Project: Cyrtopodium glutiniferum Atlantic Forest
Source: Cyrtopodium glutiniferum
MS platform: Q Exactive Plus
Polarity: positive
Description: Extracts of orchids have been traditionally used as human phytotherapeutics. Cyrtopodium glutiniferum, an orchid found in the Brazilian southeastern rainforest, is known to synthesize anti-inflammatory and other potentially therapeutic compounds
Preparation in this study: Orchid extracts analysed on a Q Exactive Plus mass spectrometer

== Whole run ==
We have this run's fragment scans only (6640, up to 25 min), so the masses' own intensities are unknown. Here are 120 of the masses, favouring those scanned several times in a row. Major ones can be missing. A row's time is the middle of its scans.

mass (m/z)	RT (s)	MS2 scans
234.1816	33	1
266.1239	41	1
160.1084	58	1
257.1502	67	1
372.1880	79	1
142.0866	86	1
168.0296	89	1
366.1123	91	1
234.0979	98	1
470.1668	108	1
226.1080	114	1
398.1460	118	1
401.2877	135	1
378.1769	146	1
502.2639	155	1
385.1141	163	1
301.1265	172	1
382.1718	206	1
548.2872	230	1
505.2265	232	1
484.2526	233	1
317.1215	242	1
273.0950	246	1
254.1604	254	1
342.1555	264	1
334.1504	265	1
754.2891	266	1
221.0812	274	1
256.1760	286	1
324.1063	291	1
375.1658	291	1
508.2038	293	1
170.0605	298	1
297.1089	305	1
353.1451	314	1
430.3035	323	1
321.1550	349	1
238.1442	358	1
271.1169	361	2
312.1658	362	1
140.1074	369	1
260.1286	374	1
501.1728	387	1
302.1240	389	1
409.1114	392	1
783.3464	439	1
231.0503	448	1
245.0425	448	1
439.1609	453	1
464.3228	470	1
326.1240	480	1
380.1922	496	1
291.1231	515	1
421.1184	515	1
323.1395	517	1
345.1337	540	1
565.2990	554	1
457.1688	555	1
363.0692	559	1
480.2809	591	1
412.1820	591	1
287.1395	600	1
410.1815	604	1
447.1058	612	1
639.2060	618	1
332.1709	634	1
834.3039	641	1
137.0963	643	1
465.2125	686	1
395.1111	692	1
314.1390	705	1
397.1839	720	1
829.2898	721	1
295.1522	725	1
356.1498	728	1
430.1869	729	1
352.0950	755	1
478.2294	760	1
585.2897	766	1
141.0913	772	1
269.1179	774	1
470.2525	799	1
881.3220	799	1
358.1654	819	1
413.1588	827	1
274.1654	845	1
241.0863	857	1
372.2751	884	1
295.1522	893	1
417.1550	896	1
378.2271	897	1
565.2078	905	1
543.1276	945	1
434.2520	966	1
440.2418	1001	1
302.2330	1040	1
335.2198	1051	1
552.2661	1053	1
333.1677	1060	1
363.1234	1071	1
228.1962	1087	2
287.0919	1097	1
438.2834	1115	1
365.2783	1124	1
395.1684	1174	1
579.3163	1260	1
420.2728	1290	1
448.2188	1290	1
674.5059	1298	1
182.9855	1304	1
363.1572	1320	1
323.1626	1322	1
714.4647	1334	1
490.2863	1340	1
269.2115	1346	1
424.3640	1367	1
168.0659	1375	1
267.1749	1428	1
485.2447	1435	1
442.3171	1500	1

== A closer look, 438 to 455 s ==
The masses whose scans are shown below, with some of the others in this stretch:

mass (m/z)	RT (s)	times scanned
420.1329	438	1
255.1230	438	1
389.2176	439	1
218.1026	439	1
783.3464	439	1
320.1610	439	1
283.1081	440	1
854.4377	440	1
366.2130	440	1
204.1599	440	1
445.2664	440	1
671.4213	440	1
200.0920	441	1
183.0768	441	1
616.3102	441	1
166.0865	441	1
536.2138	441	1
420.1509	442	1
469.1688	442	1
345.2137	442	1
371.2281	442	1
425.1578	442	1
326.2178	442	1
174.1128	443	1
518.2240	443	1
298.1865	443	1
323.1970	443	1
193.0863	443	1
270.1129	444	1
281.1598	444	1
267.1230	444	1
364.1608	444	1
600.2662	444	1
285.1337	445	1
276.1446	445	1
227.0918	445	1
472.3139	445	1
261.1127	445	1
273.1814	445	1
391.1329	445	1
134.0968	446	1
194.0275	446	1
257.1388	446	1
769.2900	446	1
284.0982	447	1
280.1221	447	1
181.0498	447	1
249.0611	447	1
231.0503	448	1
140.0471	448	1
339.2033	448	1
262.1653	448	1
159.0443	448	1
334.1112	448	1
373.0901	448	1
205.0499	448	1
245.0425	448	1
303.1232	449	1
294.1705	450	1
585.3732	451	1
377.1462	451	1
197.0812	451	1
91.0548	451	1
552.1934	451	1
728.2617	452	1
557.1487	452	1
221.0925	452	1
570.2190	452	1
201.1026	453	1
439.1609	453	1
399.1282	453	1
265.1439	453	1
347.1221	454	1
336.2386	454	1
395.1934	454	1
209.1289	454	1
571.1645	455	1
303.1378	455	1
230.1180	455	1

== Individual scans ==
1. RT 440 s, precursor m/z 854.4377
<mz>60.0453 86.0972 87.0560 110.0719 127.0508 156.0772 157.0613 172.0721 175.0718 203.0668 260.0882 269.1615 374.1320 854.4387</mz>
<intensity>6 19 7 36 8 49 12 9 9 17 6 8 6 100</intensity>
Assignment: Tentative composition C36H60N11O13+. Estimated probability 0.58.
Peak assignments: 60.0453 C2H6NO+; 86.0972 C5H12N+; 87.0560 C3H7N2O+; 110.0719 C5H8N3+; 127.0508 C5H7N2O2+; 156.0772 C6H10N3O2+; 157.0613 C6H9N2O3+; 172.0721 C6H10N3O3+; 175.0718 C6H11N2O4+; 203.0668 C7H11N2O5+; 260.0882 C9H14N3O6+; 854.4387 C36H60N11O13+ precursor

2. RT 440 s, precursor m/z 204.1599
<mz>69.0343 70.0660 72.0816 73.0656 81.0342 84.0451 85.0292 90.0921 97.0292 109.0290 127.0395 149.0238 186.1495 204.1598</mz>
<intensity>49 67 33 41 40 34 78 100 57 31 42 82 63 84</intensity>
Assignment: Tentatively 6-hydroxy-N-(4-hydroxybutyl)hexanamide, O=C(CCCCCO)NCCCCO or a related isomer (C10H21NO3, [M+H]+). Estimated probability 0.51.
Candidates for C10H21NO3 [M+H]+, with the chance of each: 6-hydroxy-N-(4-hydroxybutyl)hexanamide, O=C(CCCCCO)NCCCCO 0.46; something else 0.54
Peak assignments: 69.0343 C4H5O+; 70.0660 C4H8N+; 72.0816 C4H10N+; 73.0656 C4H9O+; 81.0342 C5H5O+; 84.0451 C4H6NO+; 85.0292 C4H5O2+; 90.0921 C4H12NO+; 97.0292 C5H5O2+; 186.1495 C10H20NO2+; 204.1598 C10H22NO3+ precursor

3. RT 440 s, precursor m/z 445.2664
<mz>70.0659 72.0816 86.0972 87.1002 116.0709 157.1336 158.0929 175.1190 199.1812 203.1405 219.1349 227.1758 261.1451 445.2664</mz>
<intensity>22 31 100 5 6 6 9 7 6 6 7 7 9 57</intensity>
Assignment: Ion C20H37N4O7+, likely [M+H]+ of C20H36N4O7; structure open. Estimated probability 0.97.
Peak assignments: 70.0659 C4H8N+; 72.0816 C4H10N+; 86.0972 C5H12N+; 116.0709 C5H10NO2+; 157.1336 C8H17N2O+; 158.0929 C6H12N3O2+; 175.1190 C6H15N4O2+; 199.1812 C11H23N2O+; 203.1405 C9H19N2O3+; 219.1349 C9H19N2O4+; 227.1758 C12H23N2O2+; 261.1451 C11H21N2O5+; 445.2664 C20H37N4O7+ precursor

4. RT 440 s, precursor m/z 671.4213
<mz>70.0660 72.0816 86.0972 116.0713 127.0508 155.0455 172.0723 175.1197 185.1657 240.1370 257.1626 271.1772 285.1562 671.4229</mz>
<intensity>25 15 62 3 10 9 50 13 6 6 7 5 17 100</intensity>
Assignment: Low-mass fragments fit 172.0723 C6H10N3O3+, 155.0455 C6H7N2O3+, 127.0508 C5H7N2O2+, 86.0972 C5H12N+, 72.0816 C4H10N+, 70.0660 C4H8N+. Possible markers: 86.0972 (leucine or isoleucine immonium), 70.0660 (proline immonium).

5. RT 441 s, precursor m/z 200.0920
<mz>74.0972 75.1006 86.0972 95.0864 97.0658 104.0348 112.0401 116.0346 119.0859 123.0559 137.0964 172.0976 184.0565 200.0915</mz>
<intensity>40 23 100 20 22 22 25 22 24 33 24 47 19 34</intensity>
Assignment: Ion formula C9H14NO4+; adduct and structure open. Estimated probability 0.99.
Peak assignments: 86.0972 C5H12N+; 95.0864 C7H11+; 97.0658 C6H9O+; 104.0348 C3H6NO3+; 112.0401 C5H6NO2+; 116.0346 C4H6NO3+; 172.0976 C8H14NO3+; 200.0915 C9H14NO4+ precursor

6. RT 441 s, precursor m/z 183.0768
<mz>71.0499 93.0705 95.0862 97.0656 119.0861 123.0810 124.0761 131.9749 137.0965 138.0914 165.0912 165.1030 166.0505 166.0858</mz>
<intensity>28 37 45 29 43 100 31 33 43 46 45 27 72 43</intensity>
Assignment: Tentative composition C8H11N2O3+.

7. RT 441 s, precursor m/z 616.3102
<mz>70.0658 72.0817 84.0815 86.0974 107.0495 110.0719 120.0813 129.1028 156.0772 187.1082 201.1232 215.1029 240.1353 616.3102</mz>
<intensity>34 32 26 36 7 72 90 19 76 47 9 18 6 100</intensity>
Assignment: Ion C29H42N7O8+, likely [M+H]+ of C29H41N7O8; structure open. Estimated probability 0.99.
Peak assignments: 70.0658 C4H8N+; 72.0817 C4H10N+; 84.0815 C5H10N+; 86.0974 C5H12N+; 107.0495 C7H7O+; 110.0719 C5H8N3+; 120.0813 C8H10N+; 129.1028 C6H13N2O+; 156.0772 C6H10N3O2+; 187.1082 C8H15N2O3+; 215.1029 C9H15N2O4+; 240.1353 C11H18N3O3+; 616.3102 C29H42N7O8+ precursor

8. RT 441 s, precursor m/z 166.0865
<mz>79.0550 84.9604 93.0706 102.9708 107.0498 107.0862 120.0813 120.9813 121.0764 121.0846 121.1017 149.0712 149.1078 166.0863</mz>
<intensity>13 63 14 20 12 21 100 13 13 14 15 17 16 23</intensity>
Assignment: Ion formula C9H12NO2+; adduct and structure open. Possibly formed in the source.

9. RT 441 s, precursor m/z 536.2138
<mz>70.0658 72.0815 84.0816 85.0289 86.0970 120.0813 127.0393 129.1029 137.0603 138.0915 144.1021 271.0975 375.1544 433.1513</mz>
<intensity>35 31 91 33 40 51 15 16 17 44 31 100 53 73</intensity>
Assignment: Tentative composition C26H34NO11+. Estimated probability 0.65.
Peak assignments: 85.0289 C4H5O2+; 127.0393 C6H7O3+; 137.0603 C8H9O2+; 271.0975 C16H15O4+; 375.1544 C16H25NO9+•; 433.1513 C22H25O9+

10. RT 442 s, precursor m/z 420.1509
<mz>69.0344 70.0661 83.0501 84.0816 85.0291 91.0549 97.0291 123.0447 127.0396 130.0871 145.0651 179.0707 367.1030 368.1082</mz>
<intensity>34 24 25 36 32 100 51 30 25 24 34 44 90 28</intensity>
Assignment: Ion formula C17H26NO11+; adduct and structure open. Estimated probability 0.98.
Peak assignments: 69.0344 C4H5O+; 83.0501 C5H7O+; 85.0291 C4H5O2+; 91.0549 C7H7+; 97.0291 C5H5O2+; 123.0447 C7H7O2+; 127.0396 C6H7O3+; 145.0651 C10H9O+; 179.0707 C10H11O3+

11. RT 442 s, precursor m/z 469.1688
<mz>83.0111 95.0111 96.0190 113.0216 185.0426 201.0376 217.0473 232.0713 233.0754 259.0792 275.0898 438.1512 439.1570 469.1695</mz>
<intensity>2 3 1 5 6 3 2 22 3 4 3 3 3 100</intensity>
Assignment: Tentatively COc1cc(C=CCO)cc(OC)c1OC(CO)COC1OC(CO)C(O)C(O)C1O or a related isomer (C20H30O11, [M+Na]+). Estimated probability 0.65. Likely class: Organooxygen compounds.
Peak assignments: 83.0111 C2H4NaO2+; 95.0111 C3H4NaO2+; 113.0216 C3H6NaO3+; 185.0426 C6H10NaO5+; 201.0376 C6H10NaO6+; 217.0473 C10H10NaO4+; 232.0713 C11H13NaO4+•; 259.0792 C9H16NaO7+; 275.0898 C13H16NaO5+; 438.1512 C19H27NaO10+•; 469.1695 C20H30NaO11+ precursor

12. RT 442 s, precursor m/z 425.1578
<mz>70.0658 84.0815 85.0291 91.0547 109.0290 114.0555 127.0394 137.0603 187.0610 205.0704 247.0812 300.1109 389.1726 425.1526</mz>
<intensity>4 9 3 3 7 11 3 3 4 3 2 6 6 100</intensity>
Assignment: Low-mass fragments fit 127.0394 C6H7O3+, 114.0555 C5H8NO2+, 109.0290 C6H5O2+, 91.0547 C7H7+, 85.0291 C4H5O2+, 84.0815 C5H10N+, 70.0658 C4H8N+. Possible markers: 91.0547 (benzyl or tropylium), 84.0815 (lysine or pipecolate immonium), 70.0658 (proline immonium).

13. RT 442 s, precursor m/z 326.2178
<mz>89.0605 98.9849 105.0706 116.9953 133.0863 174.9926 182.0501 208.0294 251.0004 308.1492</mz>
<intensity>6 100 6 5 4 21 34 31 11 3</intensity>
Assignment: Low-mass fragments fit 105.0706 C8H9+, 89.0605 C4H9O2+.

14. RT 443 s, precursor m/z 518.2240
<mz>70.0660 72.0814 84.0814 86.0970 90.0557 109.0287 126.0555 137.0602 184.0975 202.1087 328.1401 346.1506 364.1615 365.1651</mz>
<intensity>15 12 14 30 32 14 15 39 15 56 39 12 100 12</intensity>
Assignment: Ion formula C23H36NO12+; adduct and structure open. Estimated probability 0.99.
Peak assignments: 70.0660 C4H8N+; 72.0814 C4H10N+; 84.0814 C5H10N+; 86.0970 C5H12N+; 90.0557 C3H8NO2+; 109.0287 C6H5O2+; 126.0555 C6H8NO2+; 137.0602 C8H9O2+; 184.0975 C9H14NO3+; 202.1087 C9H16NO4+; 328.1401 C15H22NO7+; 346.1506 C15H24NO8+; 364.1615 C15H26NO9+

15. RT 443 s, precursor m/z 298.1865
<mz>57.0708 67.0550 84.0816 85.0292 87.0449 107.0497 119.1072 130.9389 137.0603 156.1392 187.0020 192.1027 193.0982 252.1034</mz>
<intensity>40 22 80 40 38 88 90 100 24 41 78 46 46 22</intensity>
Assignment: Low-mass fragments fit 119.1072 C6H15O2+, 87.0449 C4H7O2+, 85.0292 C4H5O2+, 84.0816 C5H10N+, 67.0550 C5H7+. Possible markers: 84.0816 (lysine or pipecolate immonium).

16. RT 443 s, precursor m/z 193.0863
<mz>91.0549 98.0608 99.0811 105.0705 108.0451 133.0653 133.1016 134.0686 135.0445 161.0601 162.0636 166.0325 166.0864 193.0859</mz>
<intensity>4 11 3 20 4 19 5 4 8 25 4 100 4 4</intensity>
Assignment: Tentative composition C11H13O3+. This spectrum alone may not be enough to confirm it. Some main peaks are unassigned, so the spectrum may be mixed.

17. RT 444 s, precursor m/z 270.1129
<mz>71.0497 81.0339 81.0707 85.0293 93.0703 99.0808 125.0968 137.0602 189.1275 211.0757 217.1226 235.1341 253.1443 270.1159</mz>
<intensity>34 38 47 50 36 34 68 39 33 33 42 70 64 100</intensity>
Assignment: Low-mass fragments fit 99.0808 C6H11O+, 93.0703 C7H9+, 85.0293 C4H5O2+, 81.0707 C6H9+, 81.0339 C5H5O+, 71.0497 C4H7O+.

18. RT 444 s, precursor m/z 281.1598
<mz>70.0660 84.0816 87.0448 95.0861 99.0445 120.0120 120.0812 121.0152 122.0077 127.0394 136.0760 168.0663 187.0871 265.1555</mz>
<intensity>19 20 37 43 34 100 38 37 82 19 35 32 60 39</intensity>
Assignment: Low-mass fragments fit 168.0663 C8H10NO3+, 136.0760 C8H10NO+, 120.0812 C8H10N+, 87.0448 C4H7O2+, 84.0816 C5H10N+, 70.0660 C4H8N+. Possible markers: 136.0760 (tyrosine immonium), 120.0812 (phenylalanine immonium), 84.0816 (lysine or pipecolate immonium).

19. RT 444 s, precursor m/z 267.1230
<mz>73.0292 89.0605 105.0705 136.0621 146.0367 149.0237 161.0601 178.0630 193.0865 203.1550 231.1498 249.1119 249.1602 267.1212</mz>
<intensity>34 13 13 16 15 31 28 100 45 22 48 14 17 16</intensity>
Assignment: Ion C14H19O5+, likely [M+H]+ of C14H18O5; structure open. Estimated probability 0.87.
Peak assignments: 73.0292 C3H5O2+; 89.0605 C4H9O2+; 105.0705 C8H9+; 146.0367 C9H6O2+•; 149.0237 C8H5O3+; 161.0601 C10H9O2+; 178.0630 C10H10O3+•; 193.0865 C11H13O3+; 267.1212 C14H19O5+ precursor

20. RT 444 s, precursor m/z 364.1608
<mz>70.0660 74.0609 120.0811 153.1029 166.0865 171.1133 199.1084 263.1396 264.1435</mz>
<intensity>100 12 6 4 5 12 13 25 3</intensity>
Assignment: Low-mass fragments fit 171.1133 C8H15N2O2+, 120.0811 C8H10N+, 74.0609 C3H8NO+, 70.0660 C4H8N+. Possible markers: 70.0660 (proline immonium).

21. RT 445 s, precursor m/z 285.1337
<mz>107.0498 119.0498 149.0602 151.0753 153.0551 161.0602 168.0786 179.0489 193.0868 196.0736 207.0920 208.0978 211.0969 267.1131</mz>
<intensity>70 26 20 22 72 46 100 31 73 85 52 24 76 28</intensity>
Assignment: Low-mass fragments fit 153.0551 C8H9O3+, 107.0498 C7H7O+.

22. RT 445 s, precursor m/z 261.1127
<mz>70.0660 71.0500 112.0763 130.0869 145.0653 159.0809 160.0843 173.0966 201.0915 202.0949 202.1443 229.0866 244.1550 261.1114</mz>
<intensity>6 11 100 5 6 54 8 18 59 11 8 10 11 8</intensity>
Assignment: Ion formula C15H17O4+; adduct and structure open. Estimated probability 0.97.
Peak assignments: 71.0500 C4H7O+; 145.0653 C10H9O+; 159.0809 C11H11O+; 173.0966 C12H13O+; 201.0915 C13H13O2+; 229.0866 C14H13O3+; 261.1114 C15H17O4+ precursor

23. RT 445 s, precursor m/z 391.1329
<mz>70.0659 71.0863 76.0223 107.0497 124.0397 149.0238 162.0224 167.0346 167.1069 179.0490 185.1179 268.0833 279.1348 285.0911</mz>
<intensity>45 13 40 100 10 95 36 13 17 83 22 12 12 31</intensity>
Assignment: Ion C19H23N2O5S+, likely [M+H]+ of C19H22N2O5S; structure open. Estimated probability 0.75. Likely class: Carboxylic acids and derivatives. This scan alone may not settle the call.
Peak assignments: 70.0659 C4H8N+; 71.0863 C5H11+; 76.0223 C2H6NS+; 107.0497 C7H7O+; 124.0397 C6H6NO2+; 149.0238 C8H5O3+; 162.0224 C5H8NO3S+; 167.0346 C8H7O4+; 167.1069 C10H15O2+; 179.0490 C5H11N2O3S+; 185.1179 C10H17O3+; 279.1348 C14H19N2O4+; 285.0911 C12H17N2O4S+

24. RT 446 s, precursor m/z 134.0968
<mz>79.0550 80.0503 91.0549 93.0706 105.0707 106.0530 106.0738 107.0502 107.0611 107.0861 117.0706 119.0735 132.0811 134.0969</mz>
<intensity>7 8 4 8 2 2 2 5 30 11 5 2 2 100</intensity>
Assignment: Ion formula C9H12N+; adduct and structure open. Estimated probability 0.99.
Peak assignments: 79.0550 C6H7+; 80.0503 C5H6N+; 91.0549 C7H7+; 93.0706 C7H9+; 105.0707 C8H9+; 107.0861 C8H11+; 117.0706 C9H9+; 134.0969 C9H12N+ precursor

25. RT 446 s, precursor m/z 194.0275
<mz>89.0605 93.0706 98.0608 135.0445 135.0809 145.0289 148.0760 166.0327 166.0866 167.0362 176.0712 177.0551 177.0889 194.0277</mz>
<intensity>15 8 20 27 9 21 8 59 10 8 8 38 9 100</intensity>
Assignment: Neutral losses: CO to 166.0327.

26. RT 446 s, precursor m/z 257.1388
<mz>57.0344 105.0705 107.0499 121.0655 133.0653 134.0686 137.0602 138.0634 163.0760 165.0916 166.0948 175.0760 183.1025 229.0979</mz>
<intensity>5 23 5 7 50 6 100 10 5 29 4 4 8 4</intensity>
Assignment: Tentatively 2-[4-(3-Hydroxypropyl)-2-methoxyphenoxy]-1,3-propanediol, COc1cc(CCCO)ccc1OC(CO)CO (C13H20O5, [M+H]+). Estimated probability 0.63. Likely class: Phenol ethers.
Candidates for C13H20O5 [M+H]+, with the chance of each: 2-[4-(3-Hydroxypropyl)-2-methoxyphenoxy]-1,3-propanediol, COc1cc(CCCO)ccc1OC(CO)CO 0.63; something else 0.37
Peak assignments: 57.0344 C3H5O+; 105.0705 C8H9+; 107.0499 C7H7O+; 121.0655 C8H9O+; 133.0653 C9H9O+; 137.0602 C8H9O2+; 163.0760 C10H11O2+; 165.0916 C10H13O2+; 175.0760 C11H11O2+; 183.1025 C10H15O3+

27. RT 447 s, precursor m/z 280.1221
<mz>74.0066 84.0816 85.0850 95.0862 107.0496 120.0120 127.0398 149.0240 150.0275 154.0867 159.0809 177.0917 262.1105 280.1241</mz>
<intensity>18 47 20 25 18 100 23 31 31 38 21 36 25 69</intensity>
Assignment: Tentative composition C11H22NO5S+. Estimated probability 0.59.
Peak assignments: 74.0066 C2H4NS+; 84.0816 C5H10N+; 95.0862 C7H11+; 107.0496 C7H7O+; 120.0120 C3H6NO2S+; 127.0398 C6H7O3+; 149.0240 C8H5O3+; 154.0867 C8H12NO2+; 177.0917 C11H13O2+; 280.1241 C11H22NO5S+ precursor

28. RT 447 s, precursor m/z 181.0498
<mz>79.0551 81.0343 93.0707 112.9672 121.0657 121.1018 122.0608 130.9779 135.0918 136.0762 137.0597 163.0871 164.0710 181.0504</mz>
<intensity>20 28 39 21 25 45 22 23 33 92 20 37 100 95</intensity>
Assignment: Tentative composition C9H9O4+. Possibly formed in the source. Some main peaks are unassigned, so the spectrum may be mixed.

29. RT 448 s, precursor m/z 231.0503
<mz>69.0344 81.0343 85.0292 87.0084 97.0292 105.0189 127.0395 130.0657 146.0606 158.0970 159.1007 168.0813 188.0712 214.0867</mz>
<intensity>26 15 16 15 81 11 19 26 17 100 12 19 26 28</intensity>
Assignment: Ion formula C9H11O7+; adduct and structure open. This scan alone may not settle the call. Some main peaks are unassigned, so the spectrum may be mixed.

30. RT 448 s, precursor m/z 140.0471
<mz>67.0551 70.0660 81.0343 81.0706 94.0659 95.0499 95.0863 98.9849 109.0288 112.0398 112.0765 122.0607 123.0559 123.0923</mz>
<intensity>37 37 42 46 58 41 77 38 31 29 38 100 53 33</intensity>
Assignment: Low-mass fragments fit 112.0398 C5H6NO2+, 109.0288 C6H5O2+, 95.0499 C6H7O+, 81.0343 C5H5O+.

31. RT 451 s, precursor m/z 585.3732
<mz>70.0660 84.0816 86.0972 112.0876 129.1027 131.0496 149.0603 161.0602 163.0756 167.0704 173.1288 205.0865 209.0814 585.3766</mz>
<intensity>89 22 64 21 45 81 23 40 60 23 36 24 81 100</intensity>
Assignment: Low-mass fragments fit 173.1288 C8H17N2O2+, 129.1027 C6H13N2O+, 112.0876 C5H10N3+, 86.0972 C5H12N+, 84.0816 C5H10N+. Possible markers: 86.0972 (leucine or isoleucine immonium), 84.0816 (lysine or pipecolate immonium).

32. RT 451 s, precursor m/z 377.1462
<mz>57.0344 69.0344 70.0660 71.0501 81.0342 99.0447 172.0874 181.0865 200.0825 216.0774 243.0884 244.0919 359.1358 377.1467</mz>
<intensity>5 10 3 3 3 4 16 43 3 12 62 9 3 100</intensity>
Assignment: C17H20N4O6, [M+H]+: Riboflavin or an isomer (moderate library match). Cc1cc2nc3c(=O)[nH]c(=O)nc-3n(CC(O)C(O)C(O)CO)c2cc1C. Belongs to Organoheterocyclic compounds > Pteridines and derivatives.
Peak assignments: 57.0344 C3H5O+; 69.0344 C4H5O+; 71.0501 C4H7O+; 81.0342 C5H5O+; 99.0447 C5H7O2+; 172.0874 C10H10N3+; 200.0825 C11H10N3O+; 216.0774 C11H10N3O2+; 359.1358 C17H19N4O5+; 377.1467 C17H21N4O6+ precursor

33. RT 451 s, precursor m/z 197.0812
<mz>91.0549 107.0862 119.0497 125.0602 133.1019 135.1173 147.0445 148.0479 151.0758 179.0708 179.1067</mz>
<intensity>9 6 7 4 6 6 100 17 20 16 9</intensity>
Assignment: Ion formula C10H13O4+; adduct and structure open. Estimated probability 1.00.
Peak assignments: 91.0549 C7H7+; 107.0862 C8H11+; 119.0497 C8H7O+; 147.0445 C9H7O2+; 151.0758 C9H11O2+; 179.0708 C10H11O3+

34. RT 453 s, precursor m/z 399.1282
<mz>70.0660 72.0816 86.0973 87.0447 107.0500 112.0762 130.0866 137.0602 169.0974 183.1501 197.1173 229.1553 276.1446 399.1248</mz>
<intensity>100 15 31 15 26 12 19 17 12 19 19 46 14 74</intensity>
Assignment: Appears at about the same time as scan 32, and together they fit one molecule, C17H20N4O6, as [M+H]+ there and [M+Na]+ here. Going by this scan only: Low-mass fragments fit 130.0866 C6H12NO2+, 112.0762 C6H10NO+, 107.0500 C7H7O+, 87.0447 C4H7O2+, 86.0973 C5H12N+, 72.0816 C4H10N+. Possible markers: 86.0973 (leucine or isoleucine immonium). Ranked ion formulas (unconfirmed): C12H24N4O9P+, score 0.22.

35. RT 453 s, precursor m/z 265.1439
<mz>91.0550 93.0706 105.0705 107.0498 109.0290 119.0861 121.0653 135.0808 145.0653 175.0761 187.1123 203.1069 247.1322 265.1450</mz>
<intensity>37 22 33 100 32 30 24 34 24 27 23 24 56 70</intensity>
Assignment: Ion C15H21O4+, likely [M+H]+ of C15H20O4; structure open. Estimated probability 0.85.
Peak assignments: 91.0550 C7H7+; 93.0706 C7H9+; 105.0705 C8H9+; 107.0498 C7H7O+; 109.0290 C6H5O2+; 119.0861 C9H11+; 121.0653 C8H9O+; 135.0808 C9H11O+; 145.0653 C10H9O+; 175.0761 C11H11O2+; 187.1123 C13H15O+; 203.1069 C13H15O2+; 265.1450 C15H21O4+ precursor

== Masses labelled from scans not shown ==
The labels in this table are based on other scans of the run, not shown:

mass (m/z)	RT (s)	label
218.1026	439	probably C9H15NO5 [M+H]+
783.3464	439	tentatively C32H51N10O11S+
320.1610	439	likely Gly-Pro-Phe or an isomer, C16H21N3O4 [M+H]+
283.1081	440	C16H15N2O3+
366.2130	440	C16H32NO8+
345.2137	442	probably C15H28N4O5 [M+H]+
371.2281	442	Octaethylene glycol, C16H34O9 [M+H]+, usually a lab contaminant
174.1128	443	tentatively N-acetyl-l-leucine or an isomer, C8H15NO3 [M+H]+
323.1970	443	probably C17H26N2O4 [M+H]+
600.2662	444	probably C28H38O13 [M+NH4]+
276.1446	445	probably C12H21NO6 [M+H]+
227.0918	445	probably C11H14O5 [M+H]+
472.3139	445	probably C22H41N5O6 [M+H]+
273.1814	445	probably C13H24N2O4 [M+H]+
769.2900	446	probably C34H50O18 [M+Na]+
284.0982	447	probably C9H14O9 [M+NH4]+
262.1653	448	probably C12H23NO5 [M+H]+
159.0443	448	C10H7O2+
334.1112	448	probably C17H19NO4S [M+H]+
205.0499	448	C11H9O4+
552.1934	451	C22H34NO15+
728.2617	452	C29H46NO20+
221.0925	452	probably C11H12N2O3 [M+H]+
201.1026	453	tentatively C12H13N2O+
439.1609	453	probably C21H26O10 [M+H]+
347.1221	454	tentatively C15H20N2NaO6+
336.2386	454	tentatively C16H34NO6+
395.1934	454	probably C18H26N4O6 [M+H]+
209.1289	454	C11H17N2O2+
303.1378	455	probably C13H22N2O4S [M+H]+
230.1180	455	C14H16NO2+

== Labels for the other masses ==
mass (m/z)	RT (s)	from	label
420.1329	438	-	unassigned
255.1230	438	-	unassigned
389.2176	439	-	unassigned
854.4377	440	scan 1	tentatively C36H60N11O13+
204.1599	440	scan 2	tentatively 6-hydroxy-N-(4-hydroxybutyl)hexanamide or an isomer, C10H21NO3 [M+H]+, usually a lab contaminant
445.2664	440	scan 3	probably C20H36N4O7 [M+H]+
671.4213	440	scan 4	unassigned
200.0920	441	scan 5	C9H14NO4+
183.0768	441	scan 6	tentatively C8H11N2O3+
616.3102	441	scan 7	probably C29H41N7O8 [M+H]+
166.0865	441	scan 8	probably C9H12NO2+
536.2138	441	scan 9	tentatively C26H34NO11+
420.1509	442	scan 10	C17H26NO11+
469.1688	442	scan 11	tentatively COc1cc(C=CCO)cc(OC)c1OC(CO)COC1OC(CO)C(O)C(O)C1O or an isomer, C20H30O11 [M+Na]+
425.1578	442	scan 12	unassigned
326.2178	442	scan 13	unassigned
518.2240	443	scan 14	C23H36NO12+
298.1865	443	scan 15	unassigned
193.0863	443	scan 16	tentatively C11H13O3+ (the spectrum may be mixed)
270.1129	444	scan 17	unassigned
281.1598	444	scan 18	unassigned
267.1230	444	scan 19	probably C14H18O5 [M+H]+
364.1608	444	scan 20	unassigned
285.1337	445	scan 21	unassigned
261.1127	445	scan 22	C15H17O4+
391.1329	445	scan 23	probably C19H22N2O5S [M+H]+
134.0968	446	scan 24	C9H12N+
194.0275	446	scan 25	unassigned
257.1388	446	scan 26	tentatively 2-[4-(3-Hydroxypropyl)-2-methoxyphenoxy]-1,3-propanediol, C13H20O5 [M+H]+
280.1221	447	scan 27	tentatively C11H22NO5S+
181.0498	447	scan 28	tentatively C9H9O4+ (the spectrum may be mixed)
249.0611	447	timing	probably [M+H-H2O]+ of the molecule that gives 284.0982 (C9H14O9)
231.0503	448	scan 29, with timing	probably [M+H-2H2O]+ of the molecule that gives 284.0982 (C9H14O9)
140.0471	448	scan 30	unassigned
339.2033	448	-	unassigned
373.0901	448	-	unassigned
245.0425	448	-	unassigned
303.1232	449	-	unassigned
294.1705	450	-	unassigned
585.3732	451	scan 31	unassigned
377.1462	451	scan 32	tentatively Riboflavin or an isomer, C17H20N4O6 [M+H]+
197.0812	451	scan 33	C10H13O4+
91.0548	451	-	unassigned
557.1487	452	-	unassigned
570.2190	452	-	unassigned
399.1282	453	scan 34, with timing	probably [M+Na]+ of the molecule that gives 377.1462 (tentatively Riboflavin or an isomer)
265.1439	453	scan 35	probably C15H20O4 [M+H]+
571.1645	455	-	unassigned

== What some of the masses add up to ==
- At 447 s, 3 masses probably come from one molecule, C9H14O9: 284.0982 [M+NH4]+, 249.0611 [M+H-H2O]+ and 231.0503 [M+H-2H2O]+.
- At 451 s, 2 masses probably come from one molecule, tentatively Riboflavin or an isomer (C17H20N4O6): 377.1462 [M+H]+ and 399.1282 [M+Na]+.